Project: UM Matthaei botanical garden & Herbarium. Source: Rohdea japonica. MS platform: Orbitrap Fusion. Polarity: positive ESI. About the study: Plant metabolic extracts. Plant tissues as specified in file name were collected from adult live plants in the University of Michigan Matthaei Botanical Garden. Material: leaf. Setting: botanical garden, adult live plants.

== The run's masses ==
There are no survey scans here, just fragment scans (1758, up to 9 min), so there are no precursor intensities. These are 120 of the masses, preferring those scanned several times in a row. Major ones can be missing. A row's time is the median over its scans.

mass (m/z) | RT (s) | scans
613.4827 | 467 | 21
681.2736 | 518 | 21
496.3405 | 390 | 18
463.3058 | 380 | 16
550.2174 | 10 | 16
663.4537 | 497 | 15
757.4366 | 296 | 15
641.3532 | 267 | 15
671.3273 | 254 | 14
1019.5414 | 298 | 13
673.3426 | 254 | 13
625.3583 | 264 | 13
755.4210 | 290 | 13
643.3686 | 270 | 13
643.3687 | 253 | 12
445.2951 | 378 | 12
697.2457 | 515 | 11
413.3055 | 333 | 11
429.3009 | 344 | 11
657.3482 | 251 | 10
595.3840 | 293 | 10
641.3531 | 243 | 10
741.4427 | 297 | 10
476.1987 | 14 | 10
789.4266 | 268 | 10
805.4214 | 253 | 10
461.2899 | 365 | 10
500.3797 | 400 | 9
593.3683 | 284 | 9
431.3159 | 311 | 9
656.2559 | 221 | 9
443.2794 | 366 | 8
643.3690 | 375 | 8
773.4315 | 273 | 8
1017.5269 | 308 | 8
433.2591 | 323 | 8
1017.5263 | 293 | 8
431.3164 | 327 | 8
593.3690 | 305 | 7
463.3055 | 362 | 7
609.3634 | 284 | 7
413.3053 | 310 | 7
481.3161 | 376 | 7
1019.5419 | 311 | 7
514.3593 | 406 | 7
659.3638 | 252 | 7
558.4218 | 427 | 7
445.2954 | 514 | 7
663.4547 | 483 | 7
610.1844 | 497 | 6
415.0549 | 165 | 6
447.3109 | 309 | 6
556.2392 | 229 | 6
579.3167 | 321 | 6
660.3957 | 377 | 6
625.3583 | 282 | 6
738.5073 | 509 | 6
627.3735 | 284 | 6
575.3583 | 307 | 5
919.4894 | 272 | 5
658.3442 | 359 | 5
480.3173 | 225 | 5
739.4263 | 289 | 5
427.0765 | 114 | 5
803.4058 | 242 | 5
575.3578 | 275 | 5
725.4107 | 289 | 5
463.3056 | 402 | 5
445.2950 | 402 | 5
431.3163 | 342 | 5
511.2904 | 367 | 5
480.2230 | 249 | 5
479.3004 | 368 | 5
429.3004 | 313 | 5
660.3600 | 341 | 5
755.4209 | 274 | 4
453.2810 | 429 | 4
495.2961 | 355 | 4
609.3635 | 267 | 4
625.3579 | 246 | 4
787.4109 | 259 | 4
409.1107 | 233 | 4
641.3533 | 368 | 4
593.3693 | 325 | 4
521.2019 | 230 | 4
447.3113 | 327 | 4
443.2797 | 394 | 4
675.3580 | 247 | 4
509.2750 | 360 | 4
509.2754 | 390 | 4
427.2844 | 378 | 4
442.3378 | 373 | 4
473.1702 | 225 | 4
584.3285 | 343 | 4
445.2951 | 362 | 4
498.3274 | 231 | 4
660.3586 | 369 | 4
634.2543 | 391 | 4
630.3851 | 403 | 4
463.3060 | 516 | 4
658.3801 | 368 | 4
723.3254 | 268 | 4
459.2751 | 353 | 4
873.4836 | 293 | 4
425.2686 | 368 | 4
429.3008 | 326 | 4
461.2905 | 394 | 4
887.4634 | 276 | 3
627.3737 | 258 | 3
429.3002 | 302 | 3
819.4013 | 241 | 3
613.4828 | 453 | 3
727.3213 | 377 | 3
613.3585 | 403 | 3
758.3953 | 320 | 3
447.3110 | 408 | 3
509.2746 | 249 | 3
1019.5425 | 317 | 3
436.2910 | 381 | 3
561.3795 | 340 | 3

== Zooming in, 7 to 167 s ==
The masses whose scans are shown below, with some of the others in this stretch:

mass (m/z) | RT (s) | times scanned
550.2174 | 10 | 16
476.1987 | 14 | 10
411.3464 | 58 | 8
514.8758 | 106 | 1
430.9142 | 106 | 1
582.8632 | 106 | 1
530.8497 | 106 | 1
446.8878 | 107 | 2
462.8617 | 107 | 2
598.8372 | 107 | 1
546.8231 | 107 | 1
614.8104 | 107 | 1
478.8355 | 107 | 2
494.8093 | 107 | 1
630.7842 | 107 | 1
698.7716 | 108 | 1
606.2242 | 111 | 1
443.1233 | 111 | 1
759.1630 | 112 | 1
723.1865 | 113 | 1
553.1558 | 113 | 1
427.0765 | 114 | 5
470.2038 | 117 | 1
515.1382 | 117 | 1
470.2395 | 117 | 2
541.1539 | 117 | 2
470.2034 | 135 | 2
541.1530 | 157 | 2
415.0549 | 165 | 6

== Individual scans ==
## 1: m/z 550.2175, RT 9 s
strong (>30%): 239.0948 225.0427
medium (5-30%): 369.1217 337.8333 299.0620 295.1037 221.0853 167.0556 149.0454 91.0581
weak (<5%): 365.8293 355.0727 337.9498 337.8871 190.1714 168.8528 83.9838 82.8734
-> Reads as siloxane background ion. Estimated probability 0.95.

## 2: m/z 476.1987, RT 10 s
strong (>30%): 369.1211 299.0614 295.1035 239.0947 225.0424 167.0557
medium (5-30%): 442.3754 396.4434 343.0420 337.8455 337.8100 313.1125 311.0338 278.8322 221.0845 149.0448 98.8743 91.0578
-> Reads as siloxane background ion. Estimated probability 0.95.

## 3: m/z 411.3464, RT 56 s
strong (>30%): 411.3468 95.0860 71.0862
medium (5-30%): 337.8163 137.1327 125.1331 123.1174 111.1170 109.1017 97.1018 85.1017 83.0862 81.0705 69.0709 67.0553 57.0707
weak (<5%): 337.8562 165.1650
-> Ion formula probably C25H47O4+.
Peaks: 411.3468 = C25H47O4+ (precursor); 137.1327 = C10H17+; 125.1331 = C9H17+; 123.1174 = C9H15+; 111.1170 = C8H15+; 109.1017 = C8H13+; 97.1018 = C7H13+; 95.0860 = C7H11+; 85.1017 = C6H13+; 83.0862 = C6H11+; 81.0705 = C6H9+; 71.0862 = C5H11+; 69.0709 = C5H9+; 57.0707 = C4H9+

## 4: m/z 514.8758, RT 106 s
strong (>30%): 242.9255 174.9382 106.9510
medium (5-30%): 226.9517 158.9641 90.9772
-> Reads as inorganic or metal-containing ion. Estimated probability 0.80.

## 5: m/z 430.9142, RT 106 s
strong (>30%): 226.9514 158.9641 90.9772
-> Reads as salt cluster ion. Estimated probability 0.80.

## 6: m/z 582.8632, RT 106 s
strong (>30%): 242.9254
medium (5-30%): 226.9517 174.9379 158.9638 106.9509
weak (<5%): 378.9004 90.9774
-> Reads as inorganic or metal-containing ion. Estimated probability 0.80.

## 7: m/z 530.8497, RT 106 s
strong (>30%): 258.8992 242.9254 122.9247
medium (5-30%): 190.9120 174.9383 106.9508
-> Reads as inorganic or metal-containing ion. Estimated probability 0.80.

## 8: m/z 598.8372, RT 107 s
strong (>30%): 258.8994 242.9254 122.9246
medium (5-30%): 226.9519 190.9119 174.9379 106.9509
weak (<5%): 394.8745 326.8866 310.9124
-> Reads as inorganic or metal-containing ion. Estimated probability 0.80.

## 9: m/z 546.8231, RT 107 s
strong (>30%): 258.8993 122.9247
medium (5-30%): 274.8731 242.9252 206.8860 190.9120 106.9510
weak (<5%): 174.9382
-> Reads as inorganic or metal-containing ion. Estimated probability 0.80.

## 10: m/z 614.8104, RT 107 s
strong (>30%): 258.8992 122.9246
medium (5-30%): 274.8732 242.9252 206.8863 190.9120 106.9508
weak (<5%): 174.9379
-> Reads as inorganic or metal-containing ion. Estimated probability 0.80.

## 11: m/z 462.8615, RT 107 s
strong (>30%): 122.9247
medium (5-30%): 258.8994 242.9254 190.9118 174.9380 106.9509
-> Reads as inorganic or metal-containing ion. Estimated probability 0.80.

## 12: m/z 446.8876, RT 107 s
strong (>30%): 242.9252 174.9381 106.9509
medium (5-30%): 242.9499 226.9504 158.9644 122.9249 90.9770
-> Reads as inorganic or metal-containing ion. Estimated probability 0.80.

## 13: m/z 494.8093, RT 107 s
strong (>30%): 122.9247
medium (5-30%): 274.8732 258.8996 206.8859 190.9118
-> Reads as inorganic or metal-containing ion. Estimated probability 0.80.

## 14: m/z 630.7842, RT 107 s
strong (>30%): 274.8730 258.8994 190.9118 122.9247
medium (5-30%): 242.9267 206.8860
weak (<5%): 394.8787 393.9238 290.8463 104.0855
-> Reads as inorganic or metal-containing ion. Estimated probability 0.80.

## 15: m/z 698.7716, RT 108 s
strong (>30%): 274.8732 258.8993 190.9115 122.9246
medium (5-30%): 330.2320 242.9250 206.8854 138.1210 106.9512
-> Reads as inorganic or metal-containing ion. Estimated probability 0.80.

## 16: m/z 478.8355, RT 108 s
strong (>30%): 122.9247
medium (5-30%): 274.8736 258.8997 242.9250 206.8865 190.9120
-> Reads as inorganic or metal-containing ion. Estimated probability 0.80.

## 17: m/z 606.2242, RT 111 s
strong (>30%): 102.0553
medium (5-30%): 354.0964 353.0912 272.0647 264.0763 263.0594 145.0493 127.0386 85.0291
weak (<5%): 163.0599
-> C22H40NO18+; most likely C22H39NO18 as [M+H]+. No structure assigned. Estimated probability 0.90.
Structure candidates for C22H39NO18 [M+H]+, most likely first: O=CNC(CO)COC1OC(CO)C(OC2OC(CO)C(OC3OC(CO)C(O)C(O)C3O)C(O)C2O)C(O)C1O 12%; O=CNC(CO)COC1OC(CO)C(OC2OC(CO)C(O)C(OC3OC(CO)C(O)C(O)C3O)C2O)C(O)C1O 5%; something else 83%
Peaks: 145.0493 = C6H9O4+; 127.0386 = C6H7O3+; 102.0553 = C4H8NO2+; 85.0291 = C4H5O2+

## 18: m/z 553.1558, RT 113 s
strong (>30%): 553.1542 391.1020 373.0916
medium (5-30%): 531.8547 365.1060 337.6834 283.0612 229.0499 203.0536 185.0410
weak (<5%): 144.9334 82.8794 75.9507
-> Ion formula probably C25H29O14+. Estimated probability 0.65.
Peaks: 553.1542 = C25H29O14+ (precursor); 391.1020 = C19H19O9+; 373.0916 = C19H17O8+; 283.0612 = C16H11O5+; 229.0499 = C13H9O4+

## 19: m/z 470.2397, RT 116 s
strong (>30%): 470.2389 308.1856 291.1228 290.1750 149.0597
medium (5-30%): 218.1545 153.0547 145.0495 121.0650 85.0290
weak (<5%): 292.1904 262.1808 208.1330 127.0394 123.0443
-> Neutral losses: C6H10O5 to 308.1856, C6H12O6 to 290.1750. By mass alone: 153.0547 C8H9O3+, 145.0495 C6H9O4+, 121.0650 C8H9O+. Formula candidates: C23H36NO9+ 0.21. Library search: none.

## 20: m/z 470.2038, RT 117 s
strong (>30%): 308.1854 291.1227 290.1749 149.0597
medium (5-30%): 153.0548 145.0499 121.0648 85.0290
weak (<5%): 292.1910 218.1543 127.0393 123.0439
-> By mass alone: 153.0548 C8H9O3+, 145.0499 C6H9O4+, 121.0648 C8H9O+. Formula candidates: C22H32NO10+ 0.13. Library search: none.

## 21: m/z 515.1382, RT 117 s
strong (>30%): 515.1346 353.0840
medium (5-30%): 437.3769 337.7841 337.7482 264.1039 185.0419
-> C20H28NaO14+; most likely C20H28O14 as [M+Na]+. No structure assigned. Another ion of the same compound would help confirm this. Estimated probability 0.76.
Peaks: 515.1346 = C20H28NaO14+ (precursor); 353.0840 = C14H18NaO9+; 185.0419 = C6H10NaO5+

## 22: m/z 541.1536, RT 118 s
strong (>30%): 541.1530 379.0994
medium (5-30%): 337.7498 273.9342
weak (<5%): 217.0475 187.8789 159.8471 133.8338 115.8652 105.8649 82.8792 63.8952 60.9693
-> Ion formula probably C22H30NaO14+. Estimated probability 0.81.
Peaks: 541.1530 = C22H30NaO14+ (precursor); 379.0994 = C16H20NaO9+; 217.0475 = C10H10NaO4+

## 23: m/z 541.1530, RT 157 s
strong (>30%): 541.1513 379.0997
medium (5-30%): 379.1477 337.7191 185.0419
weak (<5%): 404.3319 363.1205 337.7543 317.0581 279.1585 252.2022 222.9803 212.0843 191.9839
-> C22H30NaO14+; most likely C22H30O14 as [M+Na]+. No structure assigned. Estimated probability 0.71.
Peaks: 541.1513 = C22H30NaO14+ (precursor); 379.0997 = C16H20NaO9+; 185.0419 = C6H10NaO5+

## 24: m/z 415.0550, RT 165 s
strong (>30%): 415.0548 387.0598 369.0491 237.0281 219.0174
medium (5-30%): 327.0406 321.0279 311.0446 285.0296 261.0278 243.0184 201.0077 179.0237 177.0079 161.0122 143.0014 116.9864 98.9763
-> Reads as metal adduct ion. Estimated probability 0.83.

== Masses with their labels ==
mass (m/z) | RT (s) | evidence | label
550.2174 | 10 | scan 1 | probably a siloxane background ion
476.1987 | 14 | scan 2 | probably a siloxane background ion
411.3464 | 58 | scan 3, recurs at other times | tentatively C25H47O4+ (perhaps background, or a peak's tail)
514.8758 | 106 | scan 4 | probably an inorganic or metal-containing ion
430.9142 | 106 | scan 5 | probably a salt cluster ion
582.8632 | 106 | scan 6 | probably an inorganic or metal-containing ion
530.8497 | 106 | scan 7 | probably an inorganic or metal-containing ion
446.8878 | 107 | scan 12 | probably an inorganic or metal-containing ion
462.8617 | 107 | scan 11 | probably an inorganic or metal-containing ion
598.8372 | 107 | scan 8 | probably an inorganic or metal-containing ion
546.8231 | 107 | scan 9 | probably an inorganic or metal-containing ion
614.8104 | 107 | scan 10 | probably an inorganic or metal-containing ion
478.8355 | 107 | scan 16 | probably an inorganic or metal-containing ion
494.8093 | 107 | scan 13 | probably an inorganic or metal-containing ion
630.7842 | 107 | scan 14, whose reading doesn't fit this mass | no label
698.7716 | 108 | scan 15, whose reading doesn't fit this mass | no label
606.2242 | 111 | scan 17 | probably C22H39NO18 [M+H]+
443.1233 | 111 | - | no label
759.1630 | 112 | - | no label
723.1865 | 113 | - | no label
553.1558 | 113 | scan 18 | tentatively C25H29O14+
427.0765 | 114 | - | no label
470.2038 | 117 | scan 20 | no label
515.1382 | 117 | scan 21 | probably C20H28O14 [M+Na]+
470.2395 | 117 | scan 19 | no label
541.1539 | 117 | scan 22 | tentatively C22H30NaO14+
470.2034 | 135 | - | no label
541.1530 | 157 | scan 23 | probably C22H30O14 [M+Na]+
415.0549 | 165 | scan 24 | probably a metal adduct ion